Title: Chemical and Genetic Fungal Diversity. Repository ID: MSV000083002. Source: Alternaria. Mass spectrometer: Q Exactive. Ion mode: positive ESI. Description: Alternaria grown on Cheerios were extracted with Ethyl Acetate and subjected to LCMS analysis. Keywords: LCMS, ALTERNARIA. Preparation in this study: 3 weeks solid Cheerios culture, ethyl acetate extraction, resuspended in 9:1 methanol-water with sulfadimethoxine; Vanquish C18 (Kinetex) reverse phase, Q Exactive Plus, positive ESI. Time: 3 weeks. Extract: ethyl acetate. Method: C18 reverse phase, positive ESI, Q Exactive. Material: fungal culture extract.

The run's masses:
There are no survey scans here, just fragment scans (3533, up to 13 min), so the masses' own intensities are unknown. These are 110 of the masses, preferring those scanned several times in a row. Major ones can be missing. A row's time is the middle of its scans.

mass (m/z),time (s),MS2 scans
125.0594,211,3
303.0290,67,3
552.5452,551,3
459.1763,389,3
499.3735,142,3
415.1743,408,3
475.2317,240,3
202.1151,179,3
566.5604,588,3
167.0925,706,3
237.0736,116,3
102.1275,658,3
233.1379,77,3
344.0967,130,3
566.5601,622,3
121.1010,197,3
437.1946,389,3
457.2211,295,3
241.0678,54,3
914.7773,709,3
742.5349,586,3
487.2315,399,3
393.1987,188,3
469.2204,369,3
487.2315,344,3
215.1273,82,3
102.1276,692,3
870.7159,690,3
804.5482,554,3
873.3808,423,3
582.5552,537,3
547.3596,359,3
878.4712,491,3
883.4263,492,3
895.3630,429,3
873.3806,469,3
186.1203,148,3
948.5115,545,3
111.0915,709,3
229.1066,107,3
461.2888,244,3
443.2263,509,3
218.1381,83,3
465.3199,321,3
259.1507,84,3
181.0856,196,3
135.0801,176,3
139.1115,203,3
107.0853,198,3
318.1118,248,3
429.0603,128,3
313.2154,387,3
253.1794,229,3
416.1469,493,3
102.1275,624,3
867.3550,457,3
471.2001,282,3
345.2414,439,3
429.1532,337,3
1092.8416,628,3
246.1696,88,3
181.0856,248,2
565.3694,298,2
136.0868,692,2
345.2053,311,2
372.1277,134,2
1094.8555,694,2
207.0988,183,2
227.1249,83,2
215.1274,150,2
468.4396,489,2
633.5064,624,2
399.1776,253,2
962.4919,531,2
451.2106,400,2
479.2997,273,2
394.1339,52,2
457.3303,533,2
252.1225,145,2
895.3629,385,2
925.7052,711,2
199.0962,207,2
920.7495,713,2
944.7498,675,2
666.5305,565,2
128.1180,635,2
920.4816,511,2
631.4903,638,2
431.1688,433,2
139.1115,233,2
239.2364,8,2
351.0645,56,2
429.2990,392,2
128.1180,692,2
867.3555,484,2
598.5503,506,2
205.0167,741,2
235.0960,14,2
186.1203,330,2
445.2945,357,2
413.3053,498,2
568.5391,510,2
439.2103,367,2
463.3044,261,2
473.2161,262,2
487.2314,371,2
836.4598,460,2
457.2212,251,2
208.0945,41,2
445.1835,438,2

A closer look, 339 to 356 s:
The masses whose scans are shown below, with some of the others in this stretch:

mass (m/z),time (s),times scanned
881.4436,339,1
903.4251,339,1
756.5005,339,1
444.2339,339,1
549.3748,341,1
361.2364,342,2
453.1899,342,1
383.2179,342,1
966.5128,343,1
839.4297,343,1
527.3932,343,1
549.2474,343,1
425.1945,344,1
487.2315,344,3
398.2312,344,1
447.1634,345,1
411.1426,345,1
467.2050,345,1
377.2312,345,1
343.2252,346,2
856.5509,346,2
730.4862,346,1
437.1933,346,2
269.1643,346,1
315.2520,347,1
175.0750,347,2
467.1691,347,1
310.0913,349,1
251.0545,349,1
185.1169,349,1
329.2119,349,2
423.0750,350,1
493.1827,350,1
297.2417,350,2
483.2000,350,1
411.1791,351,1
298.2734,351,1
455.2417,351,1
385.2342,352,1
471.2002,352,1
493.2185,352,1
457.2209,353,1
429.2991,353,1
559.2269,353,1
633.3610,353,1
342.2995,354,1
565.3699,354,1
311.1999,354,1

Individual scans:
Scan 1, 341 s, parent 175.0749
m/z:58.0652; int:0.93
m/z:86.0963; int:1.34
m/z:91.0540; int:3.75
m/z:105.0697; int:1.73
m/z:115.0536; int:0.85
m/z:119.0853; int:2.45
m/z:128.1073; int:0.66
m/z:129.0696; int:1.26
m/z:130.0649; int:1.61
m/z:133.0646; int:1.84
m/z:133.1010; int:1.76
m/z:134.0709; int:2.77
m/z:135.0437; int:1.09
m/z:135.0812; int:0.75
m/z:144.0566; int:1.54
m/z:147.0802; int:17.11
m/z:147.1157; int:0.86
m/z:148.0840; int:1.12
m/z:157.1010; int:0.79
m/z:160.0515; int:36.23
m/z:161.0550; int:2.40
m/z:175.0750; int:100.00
Ion formula C11H11O2+; adduct and structure open. (p = 1.00).
Fragment ions: 91.0540 C7H7+ (C4H4O2 lost); 105.0697 C8H9+ (C3H2O2 lost); 119.0853 C9H11+ (C2O2 lost); 133.0646 C9H9O+ (C2H2O lost); 147.0802 C10H11O+ (CO lost); 160.0515 C10H8O2+•; 175.0750 C11H11O2+ precursor

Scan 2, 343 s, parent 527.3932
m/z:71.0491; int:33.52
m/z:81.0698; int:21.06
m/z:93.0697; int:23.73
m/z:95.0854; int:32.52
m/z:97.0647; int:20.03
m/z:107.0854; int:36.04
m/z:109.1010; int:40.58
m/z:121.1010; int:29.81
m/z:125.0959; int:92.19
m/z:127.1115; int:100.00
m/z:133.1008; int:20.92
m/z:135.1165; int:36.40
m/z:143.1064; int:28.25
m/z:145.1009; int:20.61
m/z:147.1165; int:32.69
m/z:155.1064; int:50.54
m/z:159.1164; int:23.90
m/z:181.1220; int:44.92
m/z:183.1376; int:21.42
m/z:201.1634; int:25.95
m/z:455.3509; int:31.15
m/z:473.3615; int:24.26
C30H55O7+; most likely C30H54O7 as [M+H]+. No structure assigned. (p = 0.93).
Fragment ions: 71.0491 C4H7O+; 81.0698 C6H9+; 93.0697 C7H9+; 95.0854 C7H11+; 97.0647 C6H9O+; 107.0854 C8H11+; 109.1010 C8H13+; 125.0959 C8H13O+; 127.1115 C8H15O+; 133.1008 C10H13+; 135.1165 C10H15+; 143.1064 C8H15O2+; 145.1009 C11H13+; 147.1165 C11H15+; 155.1064 C9H15O2+; 159.1164 C12H15+; 181.1220 C11H17O2+; 183.1376 C11H19O2+; 201.1634 C15H21+; 455.3509 C30H47O3+; 473.3615 C30H49O4+ (3 H2O lost)

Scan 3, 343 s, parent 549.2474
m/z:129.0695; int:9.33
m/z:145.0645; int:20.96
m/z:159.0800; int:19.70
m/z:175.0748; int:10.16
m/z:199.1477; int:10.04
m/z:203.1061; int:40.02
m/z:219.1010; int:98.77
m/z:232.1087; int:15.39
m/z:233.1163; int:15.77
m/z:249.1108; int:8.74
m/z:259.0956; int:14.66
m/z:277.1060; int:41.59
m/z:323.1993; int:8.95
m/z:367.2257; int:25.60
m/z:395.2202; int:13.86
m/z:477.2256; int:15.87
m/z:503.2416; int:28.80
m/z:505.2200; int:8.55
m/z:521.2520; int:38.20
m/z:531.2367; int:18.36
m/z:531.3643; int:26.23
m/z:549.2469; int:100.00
Formula only (level 4): ion C32H37O8+; adduct uncertain.
Fragment ions: 129.0695 C10H9+; 145.0645 C10H9O+; 159.0800 C11H11O+; 175.0748 C11H11O2+; 199.1477 C15H19+; 203.1061 C13H15O2+; 219.1010 C13H15O3+; 232.1087 C14H16O3+•; 233.1163 C14H17O3+; 249.1108 C14H17O4+; 259.0956 C15H15O4+; 277.1060 C15H17O5+; 323.1993 C22H27O2+; 367.2257 C24H31O3+; 395.2202 C25H31O4+; 477.2256 C29H33O6+ (C3H4O2 lost); 503.2416 C31H35O6+ (CH2O2 lost); 505.2200 C30H33O7+ (C2H4O lost); 521.2520 C31H37O7+ (CO lost); 531.2367 C32H35O7+ (H2O lost); 549.2469 C32H37O8+ precursor

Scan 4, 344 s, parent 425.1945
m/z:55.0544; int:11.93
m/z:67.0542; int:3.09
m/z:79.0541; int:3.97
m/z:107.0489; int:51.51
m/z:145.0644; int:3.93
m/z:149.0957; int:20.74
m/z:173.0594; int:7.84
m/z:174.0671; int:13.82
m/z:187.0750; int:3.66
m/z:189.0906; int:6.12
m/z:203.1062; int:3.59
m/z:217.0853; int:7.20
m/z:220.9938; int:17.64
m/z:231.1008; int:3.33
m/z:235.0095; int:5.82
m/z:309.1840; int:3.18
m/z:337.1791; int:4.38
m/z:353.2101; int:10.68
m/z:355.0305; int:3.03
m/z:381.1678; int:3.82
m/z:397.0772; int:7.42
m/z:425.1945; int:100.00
C25H29O6+; most likely C25H28O6 as [M+H]+. No structure assigned. (p = 0.81).
Fragment ions: 55.0544 C4H7+; 67.0542 C5H7+; 79.0541 C6H7+; 107.0489 C7H7O+; 145.0644 C10H9O+; 149.0957 C10H13O+; 173.0594 C11H9O2+; 174.0671 C11H10O2+•; 187.0750 C12H11O2+; 189.0906 C12H13O2+; 203.1062 C13H15O2+; 217.0853 C13H13O3+; 231.1008 C14H15O3+; 309.1840 C21H25O2+; 337.1791 C22H25O3+ (C3H4O3 lost); 353.2101 C23H29O3+ (C2O3 lost); 381.1678 C23H25O5+ (C2H4O lost); 425.1945 C25H29O6+ precursor

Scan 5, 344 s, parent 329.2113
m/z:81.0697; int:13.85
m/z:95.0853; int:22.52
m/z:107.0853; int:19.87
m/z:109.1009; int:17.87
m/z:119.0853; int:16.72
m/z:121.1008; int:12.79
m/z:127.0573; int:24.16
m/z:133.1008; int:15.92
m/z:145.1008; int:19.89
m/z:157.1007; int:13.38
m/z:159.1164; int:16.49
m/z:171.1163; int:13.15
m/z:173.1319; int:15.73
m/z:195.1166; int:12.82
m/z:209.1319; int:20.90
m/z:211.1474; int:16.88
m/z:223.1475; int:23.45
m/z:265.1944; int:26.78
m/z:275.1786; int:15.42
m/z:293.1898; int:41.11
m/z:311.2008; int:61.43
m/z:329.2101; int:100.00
Level 3: related to the [M+H-H2O]+ ion of 5,9-dimethyltetracyclo[11.2.1.0,.0,]hexadecane-5,14-dicarboxylic acid, CC1(C(=O)O)CCCC2(C)C3CCC4CC3(CCC12)CC4C(=O)O, with +C (+12.0000 Da). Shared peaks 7, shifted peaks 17. Ion formula C21H29O3+. The formula is firmer than the structure.
Fragment ions: 95.0853 C7H11+; 107.0853 C8H11+; 119.0853 C9H11+; 133.1008 C10H13+; 145.1008 C11H13+; 157.1007 C12H13+; 159.1164 C12H15+; 171.1163 C13H15+; 173.1319 C13H17+; 195.1166 C15H15+; 209.1319 C16H17+; 211.1474 C16H19+; 223.1475 C17H19+; 265.1944 C20H25+ (CH2O2 + H2O lost); 275.1786 C21H23+ (3 H2O lost); 293.1898 C21H25O+ (2 H2O lost); 311.2008 C21H27O2+ (H2O lost); 329.2101 C21H29O3+ precursor

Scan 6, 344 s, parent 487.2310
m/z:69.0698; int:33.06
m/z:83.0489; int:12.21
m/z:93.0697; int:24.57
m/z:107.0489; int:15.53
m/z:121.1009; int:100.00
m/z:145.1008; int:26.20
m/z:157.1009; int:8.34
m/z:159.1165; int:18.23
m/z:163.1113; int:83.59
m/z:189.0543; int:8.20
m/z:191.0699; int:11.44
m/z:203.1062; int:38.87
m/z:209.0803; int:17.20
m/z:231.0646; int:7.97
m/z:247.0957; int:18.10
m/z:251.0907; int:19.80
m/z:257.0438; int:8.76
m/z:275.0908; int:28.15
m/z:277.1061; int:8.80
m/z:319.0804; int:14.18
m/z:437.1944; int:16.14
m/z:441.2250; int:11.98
Ion formula probably C27H35O8+. (p = 0.81).
Fragment ions: 69.0698 C5H9+; 83.0489 C5H7O+; 93.0697 C7H9+; 107.0489 C7H7O+; 145.1008 C11H13+; 157.1009 C12H13+; 159.1165 C12H15+; 163.1113 C11H15O+; 189.0543 C11H9O3+; 191.0699 C11H11O3+; 203.1062 C13H15O2+; 209.0803 C11H13O4+; 231.0646 C13H11O4+; 247.0957 C14H15O4+; 251.0907 C13H15O5+; 257.0438 C14H9O5+; 275.0908 C15H15O5+; 277.1061 C15H17O5+; 319.0804 C16H15O7+; 437.1944 C26H29O6+; 441.2250 C26H33O6+ (CH2O2 lost)

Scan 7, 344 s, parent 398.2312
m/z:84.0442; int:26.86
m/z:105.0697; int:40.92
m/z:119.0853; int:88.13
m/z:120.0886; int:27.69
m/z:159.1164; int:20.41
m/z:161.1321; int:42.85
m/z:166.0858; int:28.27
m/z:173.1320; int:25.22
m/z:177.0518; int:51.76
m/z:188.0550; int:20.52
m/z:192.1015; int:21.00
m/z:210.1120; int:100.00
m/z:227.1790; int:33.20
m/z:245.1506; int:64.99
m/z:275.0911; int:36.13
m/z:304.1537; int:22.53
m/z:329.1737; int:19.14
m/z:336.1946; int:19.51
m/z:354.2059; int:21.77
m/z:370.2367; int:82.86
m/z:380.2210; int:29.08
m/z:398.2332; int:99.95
C24H32NO4+; most likely C24H31NO4 as [M+H]+. No structure assigned. (p = 0.92).
Chance of each structure for C24H31NO4 [M+H]+: Altercrasin E, CC=CC1C=C2C=CC3CC(C)CCC3C2(C)C(=O)C12C(=O)NC(C(C)O)C2=O 10%; CC=CC=CC1C=CC2CC(C)C=CC2C1(C)C(O)=C1C(=O)NC(C(C)O)C1=O (in silico) 10%; not listed 80%
Fragment ions: 84.0442 C4H6NO+; 105.0697 C8H9+; 119.0853 C9H11+; 159.1164 C12H15+; 161.1321 C12H17+; 166.0858 C9H12NO2+; 173.1320 C13H17+; 192.1015 C11H14NO2+; 210.1120 C11H16NO3+; 227.1790 C17H23+; 304.1537 C17H22NO4+ (C7H10 lost); 329.1737 C20H25O4+ (C4H7N lost); 336.1946 C22H26NO2+ (C2H6O2 lost); 354.2059 C22H28NO3+ (C2H4O lost); 370.2367 C23H32NO3+ (CO lost); 380.2210 C24H30NO3+ (H2O lost); 398.2332 C24H32NO4+ precursor

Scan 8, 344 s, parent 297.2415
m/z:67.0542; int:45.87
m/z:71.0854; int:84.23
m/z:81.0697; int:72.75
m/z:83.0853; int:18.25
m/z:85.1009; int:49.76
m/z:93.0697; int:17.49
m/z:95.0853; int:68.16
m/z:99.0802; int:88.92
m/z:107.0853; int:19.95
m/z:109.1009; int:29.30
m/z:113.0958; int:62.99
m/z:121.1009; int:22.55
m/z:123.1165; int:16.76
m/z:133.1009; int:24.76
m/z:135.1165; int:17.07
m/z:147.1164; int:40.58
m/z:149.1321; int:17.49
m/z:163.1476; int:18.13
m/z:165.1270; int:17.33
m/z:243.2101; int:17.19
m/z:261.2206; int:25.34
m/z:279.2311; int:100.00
Ion formula C18H33O3+; adduct and structure open. (p = 1.00).
Fragment ions: 67.0542 C5H7+; 71.0854 C5H11+; 81.0697 C6H9+; 83.0853 C6H11+; 85.1009 C6H13+; 93.0697 C7H9+; 95.0853 C7H11+; 99.0802 C6H11O+; 107.0853 C8H11+; 109.1009 C8H13+; 113.0958 C7H13O+; 123.1165 C9H15+; 133.1009 C10H13+; 135.1165 C10H15+; 147.1164 C11H15+; 149.1321 C11H17+; 163.1476 C12H19+; 165.1270 C11H17O+; 243.2101 C18H27+ (3 H2O lost); 261.2206 C18H29O+ (2 H2O lost); 279.2311 C18H31O2+ (H2O lost)

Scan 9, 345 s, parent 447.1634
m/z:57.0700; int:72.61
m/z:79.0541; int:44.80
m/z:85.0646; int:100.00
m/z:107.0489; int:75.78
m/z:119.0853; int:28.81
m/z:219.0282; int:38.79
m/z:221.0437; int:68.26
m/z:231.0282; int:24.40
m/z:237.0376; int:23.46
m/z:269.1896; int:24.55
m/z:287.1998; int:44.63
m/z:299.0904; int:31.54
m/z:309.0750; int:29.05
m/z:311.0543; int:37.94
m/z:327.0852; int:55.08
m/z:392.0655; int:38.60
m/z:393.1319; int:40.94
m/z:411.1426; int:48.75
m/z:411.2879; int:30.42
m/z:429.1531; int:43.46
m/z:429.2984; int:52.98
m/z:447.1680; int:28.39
Likely metal adduct ion. (p = 0.51)

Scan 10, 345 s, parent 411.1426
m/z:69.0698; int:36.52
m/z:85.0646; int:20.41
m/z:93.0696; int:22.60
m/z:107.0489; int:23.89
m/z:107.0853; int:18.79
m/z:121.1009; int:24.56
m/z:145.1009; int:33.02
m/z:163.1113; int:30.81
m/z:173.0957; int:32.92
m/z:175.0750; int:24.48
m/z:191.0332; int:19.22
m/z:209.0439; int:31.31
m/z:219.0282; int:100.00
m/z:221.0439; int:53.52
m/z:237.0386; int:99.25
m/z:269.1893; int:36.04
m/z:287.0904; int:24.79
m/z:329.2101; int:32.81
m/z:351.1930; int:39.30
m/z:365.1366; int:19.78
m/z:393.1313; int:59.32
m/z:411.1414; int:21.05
Ion formula C23H23O7+; adduct and structure open. (p = 1.00).
Fragment ions: 69.0698 C5H9+; 85.0646 C5H9O+; 93.0696 C7H9+; 107.0489 C7H7O+; 107.0853 C8H11+; 145.1009 C11H13+; 163.1113 C11H15O+; 173.0957 C12H13O+; 175.0750 C11H11O2+; 191.0332 C10H7O4+; 209.0439 C10H9O5+; 219.0282 C11H7O5+; 221.0439 C11H9O5+; 237.0386 C11H9O6+; 287.0904 C16H15O5+; 365.1366 C22H21O5+ (CH2O2 lost); 393.1313 C23H21O6+ (H2O lost); 411.1414 C23H23O7+ precursor

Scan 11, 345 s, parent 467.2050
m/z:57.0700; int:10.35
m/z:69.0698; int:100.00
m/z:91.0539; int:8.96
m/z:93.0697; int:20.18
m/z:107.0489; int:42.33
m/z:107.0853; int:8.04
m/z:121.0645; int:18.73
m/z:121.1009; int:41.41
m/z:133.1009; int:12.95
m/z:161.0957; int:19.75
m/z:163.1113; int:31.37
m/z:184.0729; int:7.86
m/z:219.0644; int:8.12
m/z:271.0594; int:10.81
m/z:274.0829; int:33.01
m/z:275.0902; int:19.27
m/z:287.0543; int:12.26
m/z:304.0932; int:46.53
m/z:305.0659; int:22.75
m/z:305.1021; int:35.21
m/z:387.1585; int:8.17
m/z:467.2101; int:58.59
Tentative formulas, best first: C27H31O7+ 0.86; C19H35N2O9S+ 0.11. Assuming C27H31O7+: assigned ions: 387.1585 C25H23O4+, 305.1021 C16H17O6+, 305.0659 C15H13O7+, 287.0543 C15H11O6+, 275.0902 C15H15O5+, 271.0594 C15H11O5+, 219.0644 C12H11O4+, 163.1113 C11H15O+, 161.0957 C11H13O+, 133.1009 C10H13+, 121.0645 C8H9O+, 107.0853 C8H11+, 107.0489 C7H7O+, 93.0697 C7H9+, 91.0539 C7H7+, 69.0698 C5H9+, 57.0700 C4H9+. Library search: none.

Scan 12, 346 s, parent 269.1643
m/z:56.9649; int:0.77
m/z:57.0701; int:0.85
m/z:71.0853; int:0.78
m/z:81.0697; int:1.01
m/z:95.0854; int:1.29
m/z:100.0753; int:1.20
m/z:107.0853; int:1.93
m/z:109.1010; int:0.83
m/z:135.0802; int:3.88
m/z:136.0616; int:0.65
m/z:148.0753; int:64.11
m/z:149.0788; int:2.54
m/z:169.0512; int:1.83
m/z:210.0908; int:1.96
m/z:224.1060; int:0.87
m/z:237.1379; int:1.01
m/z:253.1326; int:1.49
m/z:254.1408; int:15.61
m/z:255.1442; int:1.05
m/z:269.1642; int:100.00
Michler`s ketone, C17H20N2O, [M+H]+, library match (level 2). SMILES CN(C)c1ccc(C(=O)c2ccc(N(C)C)cc2)cc1.
Fragment ions: 148.0753 C9H10NO+ (*C(=O)c1ccc(N(C)C)cc1); 210.0908 C14H12NO+ (C3H9N lost); 224.1060 C15H14NO+ (C2H7N lost); 253.1326 C16H17N2O+ (CH4 lost); 254.1408 C16H18N2O+•; 269.1642 C17H21N2O+ precursor

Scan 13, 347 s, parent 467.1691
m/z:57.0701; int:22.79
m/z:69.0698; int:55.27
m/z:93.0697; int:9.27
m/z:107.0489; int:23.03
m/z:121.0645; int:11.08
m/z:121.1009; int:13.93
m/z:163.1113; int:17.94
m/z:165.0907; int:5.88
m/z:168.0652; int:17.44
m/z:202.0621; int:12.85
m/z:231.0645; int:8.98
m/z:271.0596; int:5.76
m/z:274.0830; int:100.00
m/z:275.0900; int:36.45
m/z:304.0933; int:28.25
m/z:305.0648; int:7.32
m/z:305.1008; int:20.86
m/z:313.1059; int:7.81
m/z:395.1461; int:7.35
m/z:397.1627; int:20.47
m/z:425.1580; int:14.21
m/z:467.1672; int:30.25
The ion is best explained as C26H27O8+.
Fragment ions: 57.0701 C4H9+; 69.0698 C5H9+; 93.0697 C7H9+; 107.0489 C7H7O+; 121.0645 C8H9O+; 163.1113 C11H15O+; 165.0907 C10H13O2+; 202.0621 C12H10O3+•; 231.0645 C13H11O4+; 271.0596 C15H11O5+; 274.0830 C15H14O5+•; 275.0900 C15H15O5+; 304.0933 C16H16O6+•; 305.0648 C15H13O7+; 305.1008 C16H17O6+; 313.1059 C18H17O5+; 397.1627 C23H25O6+ (C3H2O2 lost); 425.1580 C24H25O7+ (C2H2O lost); 467.1672 C26H27O8+ precursor

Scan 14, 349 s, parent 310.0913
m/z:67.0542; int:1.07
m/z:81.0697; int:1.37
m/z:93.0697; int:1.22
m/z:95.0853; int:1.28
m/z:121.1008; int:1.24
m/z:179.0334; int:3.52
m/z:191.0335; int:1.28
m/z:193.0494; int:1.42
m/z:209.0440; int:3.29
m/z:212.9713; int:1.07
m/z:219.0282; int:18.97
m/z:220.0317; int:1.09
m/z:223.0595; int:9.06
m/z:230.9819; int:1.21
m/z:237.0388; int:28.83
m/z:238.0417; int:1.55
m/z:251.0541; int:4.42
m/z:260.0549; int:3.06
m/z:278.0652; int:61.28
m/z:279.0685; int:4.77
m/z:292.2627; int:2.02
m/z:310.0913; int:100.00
Neutral losses: CH4O to 278.0652, C3H9NO2 to 219.0282. Tentative formulas, best first: C14H16NO7+ 0.84. Assuming C14H16NO7+: peaks explained: 278.0652 C13H12NO6+, 260.0549 C13H10NO5+, 251.0541 C12H11O6+, 237.0388 C11H9O6+, 223.0595 C11H11O5+, 219.0282 C11H7O5+, 209.0440 C10H9O5+, 179.0334 C9H7O4+. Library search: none.

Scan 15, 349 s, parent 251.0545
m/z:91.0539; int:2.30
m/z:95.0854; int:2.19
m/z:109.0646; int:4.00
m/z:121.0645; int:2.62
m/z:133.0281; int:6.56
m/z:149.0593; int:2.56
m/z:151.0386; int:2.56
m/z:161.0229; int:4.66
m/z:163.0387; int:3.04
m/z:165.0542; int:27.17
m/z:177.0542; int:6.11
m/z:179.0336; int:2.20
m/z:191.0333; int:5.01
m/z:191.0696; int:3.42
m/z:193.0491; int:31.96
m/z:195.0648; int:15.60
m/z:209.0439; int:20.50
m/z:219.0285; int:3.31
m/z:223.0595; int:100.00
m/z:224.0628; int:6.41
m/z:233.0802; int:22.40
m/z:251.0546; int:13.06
Ion formula C12H11O6+; adduct and structure open. (p = 1.00).
Fragment ions: 133.0281 C8H5O2+; 161.0229 C9H5O3+ (C3H6O3 lost); 165.0542 C9H9O3+ (C3H2O3 lost); 177.0542 C10H9O3+ (C2H2O3 lost); 191.0333 C10H7O4+ (C2H4O2 lost); 193.0491 C10H9O4+ (C2H2O2 lost); 195.0648 C10H11O4+ (C2O2 lost); 209.0439 C10H9O5+ (C2H2O lost); 223.0595 C11H11O5+ (CO lost); 251.0546 C12H11O6+ precursor

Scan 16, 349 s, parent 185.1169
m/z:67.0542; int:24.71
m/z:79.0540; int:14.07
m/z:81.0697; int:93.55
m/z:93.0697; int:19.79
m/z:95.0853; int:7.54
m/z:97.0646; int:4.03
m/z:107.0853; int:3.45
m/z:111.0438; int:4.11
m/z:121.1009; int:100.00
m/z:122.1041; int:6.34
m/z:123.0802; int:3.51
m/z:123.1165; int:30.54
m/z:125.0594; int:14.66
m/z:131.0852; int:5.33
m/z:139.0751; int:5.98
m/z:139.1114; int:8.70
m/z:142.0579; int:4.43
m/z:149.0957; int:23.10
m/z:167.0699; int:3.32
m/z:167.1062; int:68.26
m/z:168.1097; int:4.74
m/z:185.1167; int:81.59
C10H17O3+; most likely C10H16O3 as [M+H]+. No structure assigned. (p = 0.94).
Fragment ions: 67.0542 C5H7+; 79.0540 C6H7+; 81.0697 C6H9+; 93.0697 C7H9+ (C3H8O3 lost); 95.0853 C7H11+ (C3H6O3 lost); 97.0646 C6H9O+ (C4H8O2 lost); 111.0438 C6H7O2+ (C4H10O lost); 123.1165 C9H15+ (CH2O3 lost); 125.0594 C7H9O2+ (C3H8O lost); 131.0852 C10H11+ (3 H2O lost); 139.0751 C8H11O2+ (C2H6O lost); 139.1114 C9H15O+ (CH2O2 lost); 149.0957 C10H13O+ (2 H2O lost); 167.1062 C10H15O2+ (H2O lost); 185.1167 C10H17O3+ precursor

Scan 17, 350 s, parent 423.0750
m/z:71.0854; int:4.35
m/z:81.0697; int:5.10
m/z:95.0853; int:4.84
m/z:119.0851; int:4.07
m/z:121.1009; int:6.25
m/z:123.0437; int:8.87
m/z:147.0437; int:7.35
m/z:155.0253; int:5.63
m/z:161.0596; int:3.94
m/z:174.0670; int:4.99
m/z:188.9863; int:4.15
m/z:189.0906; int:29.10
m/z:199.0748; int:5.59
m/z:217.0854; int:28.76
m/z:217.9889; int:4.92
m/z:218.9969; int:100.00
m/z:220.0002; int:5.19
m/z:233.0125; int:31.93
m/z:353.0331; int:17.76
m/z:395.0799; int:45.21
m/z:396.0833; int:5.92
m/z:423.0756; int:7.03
C21H21Cl2O5+; most likely C21H20Cl2O5 as [M+H]+. No structure assigned. (p = 0.85).
Chance of each structure for C21H20Cl2O5 [M+H]+: pestalachloride F, C=C(C)C1Cc2c(O)cc(O)c(C=O)c2C1c1c(O)c(Cl)c(C)c(Cl)c1OC 14%; Pestalachloride C, COc1c(Cl)c(C)c(Cl)c2c1C1c3c(C=O)c(O)cc(O)c3CC1C(C)(C)O2 9%; not listed 77%
Fragment ions: 71.0854 C5H11+; 81.0697 C6H9+; 95.0853 C7H11+; 119.0851 C9H11+; 123.0437 C7H7O2+; 147.0437 C9H7O2+; 155.0253 C8H8ClO+; 188.9863 C8H7Cl2O+; 189.0906 C12H13O2+; 199.0748 C13H11O2+; 217.0854 C13H13O3+; 218.9969 C9H9Cl2O2+; 233.0125 C10H11Cl2O2+; 353.0331 C17H15Cl2O4+ (C4H6O lost); 395.0799 C20H21Cl2O4+ (CO lost); 423.0756 C21H21Cl2O5+ precursor

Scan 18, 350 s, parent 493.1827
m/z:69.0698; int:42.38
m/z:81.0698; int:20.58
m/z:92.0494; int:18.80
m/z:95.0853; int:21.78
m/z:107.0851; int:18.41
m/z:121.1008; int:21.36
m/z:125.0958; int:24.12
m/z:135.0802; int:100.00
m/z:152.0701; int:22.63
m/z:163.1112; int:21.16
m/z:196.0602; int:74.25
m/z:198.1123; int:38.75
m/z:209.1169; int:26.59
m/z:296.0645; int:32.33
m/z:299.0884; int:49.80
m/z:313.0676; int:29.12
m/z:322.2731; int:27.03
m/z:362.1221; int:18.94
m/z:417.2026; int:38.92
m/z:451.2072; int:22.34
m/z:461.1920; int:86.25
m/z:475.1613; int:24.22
By mass alone: 163.1112 C11H15O+, 152.0701 C8H10NO2+, 135.0802 C9H11O+, 125.0958 C8H13O+, 107.0851 C8H11+, 95.0853 C7H11+, 92.0494 C6H6N+, 81.0698 C6H9+, 69.0698 C5H9+. No confident formula. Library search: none.

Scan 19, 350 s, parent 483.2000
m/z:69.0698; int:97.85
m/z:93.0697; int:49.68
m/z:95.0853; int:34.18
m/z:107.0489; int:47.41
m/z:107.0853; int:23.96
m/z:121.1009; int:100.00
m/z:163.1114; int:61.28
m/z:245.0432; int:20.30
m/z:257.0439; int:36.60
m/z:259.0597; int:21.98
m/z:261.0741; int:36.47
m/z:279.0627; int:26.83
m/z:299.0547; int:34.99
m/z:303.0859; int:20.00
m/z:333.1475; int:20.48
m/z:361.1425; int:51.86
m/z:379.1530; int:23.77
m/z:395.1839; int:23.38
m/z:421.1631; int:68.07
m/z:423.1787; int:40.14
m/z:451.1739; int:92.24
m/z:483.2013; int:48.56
Ion formula probably C27H31O8+. (p = 0.88).
Fragment ions: 69.0698 C5H9+; 93.0697 C7H9+; 95.0853 C7H11+; 107.0489 C7H7O+; 107.0853 C8H11+; 163.1114 C11H15O+; 245.0432 C13H9O5+; 257.0439 C14H9O5+; 259.0597 C14H11O5+; 299.0547 C16H11O6+; 303.0859 C16H15O6+; 333.1475 C22H21O3+; 361.1425 C23H21O4+; 379.1530 C23H23O5+; 395.1839 C24H27O5+ (C3H4O3 lost); 421.1631 C25H25O6+ (C2H6O2 lost); 423.1787 C25H27O6+ (C2H4O2 lost); 451.1739 C26H27O7+ (CH4O lost); 483.2013 C27H31O8+ precursor

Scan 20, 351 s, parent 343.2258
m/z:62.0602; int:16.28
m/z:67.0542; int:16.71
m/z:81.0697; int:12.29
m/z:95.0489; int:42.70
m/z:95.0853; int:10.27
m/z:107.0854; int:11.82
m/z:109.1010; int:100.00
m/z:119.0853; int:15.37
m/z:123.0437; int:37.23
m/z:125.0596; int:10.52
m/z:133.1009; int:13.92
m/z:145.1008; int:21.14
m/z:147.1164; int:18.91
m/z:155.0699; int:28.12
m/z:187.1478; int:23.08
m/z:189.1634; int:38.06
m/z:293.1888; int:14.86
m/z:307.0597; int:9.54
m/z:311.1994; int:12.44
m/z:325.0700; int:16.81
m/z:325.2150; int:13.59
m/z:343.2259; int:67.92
Ion formula C22H31O3+; adduct and structure open. (p = 1.00).
Fragment ions: 67.0542 C5H7+; 81.0697 C6H9+; 95.0489 C6H7O+; 95.0853 C7H11+; 107.0854 C8H11+; 109.1010 C8H13+; 119.0853 C9H11+; 123.0437 C7H7O2+; 125.0596 C7H9O2+; 133.1009 C10H13+; 145.1008 C11H13+; 147.1164 C11H15+; 155.0699 C8H11O3+; 187.1478 C14H19+; 189.1634 C14H21+; 293.1888 C21H25O+; 311.1994 C21H27O2+ (CH4O lost); 325.2150 C22H29O2+ (H2O lost); 343.2259 C22H31O3+ precursor

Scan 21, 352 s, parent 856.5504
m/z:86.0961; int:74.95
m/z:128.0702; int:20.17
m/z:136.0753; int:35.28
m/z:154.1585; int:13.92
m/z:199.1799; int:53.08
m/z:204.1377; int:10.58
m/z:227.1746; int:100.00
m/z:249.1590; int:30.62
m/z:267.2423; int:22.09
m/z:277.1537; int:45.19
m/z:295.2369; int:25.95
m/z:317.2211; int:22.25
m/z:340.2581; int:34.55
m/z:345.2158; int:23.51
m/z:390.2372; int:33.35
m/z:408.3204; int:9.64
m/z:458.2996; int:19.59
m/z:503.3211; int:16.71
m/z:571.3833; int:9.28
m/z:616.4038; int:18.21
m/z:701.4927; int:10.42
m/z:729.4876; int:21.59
By mass alone: 154.1585 C10H20N+, 136.0753 C8H10NO+, 128.0702 C6H10NO2+, 86.0961 C5H12N+. No confident formula. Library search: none.

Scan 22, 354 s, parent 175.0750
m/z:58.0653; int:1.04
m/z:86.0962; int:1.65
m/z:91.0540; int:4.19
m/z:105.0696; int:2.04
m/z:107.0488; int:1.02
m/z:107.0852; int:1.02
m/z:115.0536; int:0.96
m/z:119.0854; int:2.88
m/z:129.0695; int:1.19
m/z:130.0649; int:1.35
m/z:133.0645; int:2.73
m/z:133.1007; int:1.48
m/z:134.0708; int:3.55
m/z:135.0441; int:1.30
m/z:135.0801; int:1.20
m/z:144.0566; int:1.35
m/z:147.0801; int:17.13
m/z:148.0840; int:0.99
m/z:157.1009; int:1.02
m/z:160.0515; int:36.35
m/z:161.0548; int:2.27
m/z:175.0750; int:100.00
Ion formula C11H11O2+; adduct and structure open. (p = 1.00).
Fragment ions: 91.0540 C7H7+ (C4H4O2 lost); 105.0696 C8H9+ (C3H2O2 lost); 119.0854 C9H11+ (C2O2 lost); 133.0645 C9H9O+ (C2H2O lost); 147.0801 C10H11O+ (CO lost); 160.0515 C10H8O2+•; 175.0750 C11H11O2+ precursor

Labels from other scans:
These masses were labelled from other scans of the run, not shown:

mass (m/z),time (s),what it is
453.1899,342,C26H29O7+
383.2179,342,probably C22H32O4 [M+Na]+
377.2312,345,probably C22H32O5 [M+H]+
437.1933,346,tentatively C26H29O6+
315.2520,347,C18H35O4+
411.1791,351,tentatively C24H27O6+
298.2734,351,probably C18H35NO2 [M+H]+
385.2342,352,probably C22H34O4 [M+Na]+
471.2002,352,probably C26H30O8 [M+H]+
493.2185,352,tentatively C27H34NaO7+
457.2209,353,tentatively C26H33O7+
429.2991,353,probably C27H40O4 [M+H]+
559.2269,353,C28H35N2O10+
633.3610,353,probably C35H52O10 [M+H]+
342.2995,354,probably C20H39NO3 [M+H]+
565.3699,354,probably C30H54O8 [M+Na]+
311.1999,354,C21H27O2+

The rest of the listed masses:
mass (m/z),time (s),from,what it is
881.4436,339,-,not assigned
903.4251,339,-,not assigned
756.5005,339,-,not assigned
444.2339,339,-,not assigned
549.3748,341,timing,probably [M+Na]+ of the molecule that gives 527.3932 (C30H54O7)
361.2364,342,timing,probably [M+H]+ of the molecule that gives 383.2179 (C22H32O4)
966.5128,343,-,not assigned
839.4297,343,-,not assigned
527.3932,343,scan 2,probably C30H54O7 [M+H]+
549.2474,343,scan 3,C32H37O8+
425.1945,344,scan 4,probably C25H28O6 [M+H]+
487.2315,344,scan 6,tentatively C27H35O8+
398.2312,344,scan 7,probably C24H31NO4 [M+H]+
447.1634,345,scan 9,probably a metal adduct ion
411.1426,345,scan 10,C23H23O7+
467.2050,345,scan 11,not assigned
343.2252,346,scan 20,C22H31O3+
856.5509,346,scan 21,not assigned
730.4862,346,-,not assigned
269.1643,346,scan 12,"putatively Michler`s ketone, C17H20N2O [M+H]+, usually a lab contaminant"
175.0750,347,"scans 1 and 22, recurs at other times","C11H11O2+ (perhaps background, or a peak's tail)"
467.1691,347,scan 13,C26H27O8+
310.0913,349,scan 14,not assigned
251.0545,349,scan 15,C12H11O6+
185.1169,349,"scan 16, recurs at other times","probably C10H16O3 [M+H]+ (perhaps background, or a peak's tail)"
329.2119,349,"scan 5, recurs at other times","C21H29O3+ (perhaps background, or a peak's tail)"
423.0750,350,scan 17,probably C21H20Cl2O5 [M+H]+
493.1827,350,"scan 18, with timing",probably [M+Na]+ of the molecule that gives 471.2002 (C26H30O8)
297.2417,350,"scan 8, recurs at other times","C18H33O3+ (perhaps background, or a peak's tail)"
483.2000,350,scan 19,tentatively C27H31O8+
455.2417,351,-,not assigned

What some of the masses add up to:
- At 342 s, 2 masses probably come from one molecule, C22H32O4: 383.2179 [M+Na]+ and 361.2364 [M+H]+.
- At 343 s, 2 masses probably come from one molecule, C30H54O7: 527.3932 [M+H]+ and 549.3748 [M+Na]+.
- At 352 s, 2 masses probably come from one molecule, C26H30O8: 471.2002 [M+H]+ and 493.1827 [M+Na]+.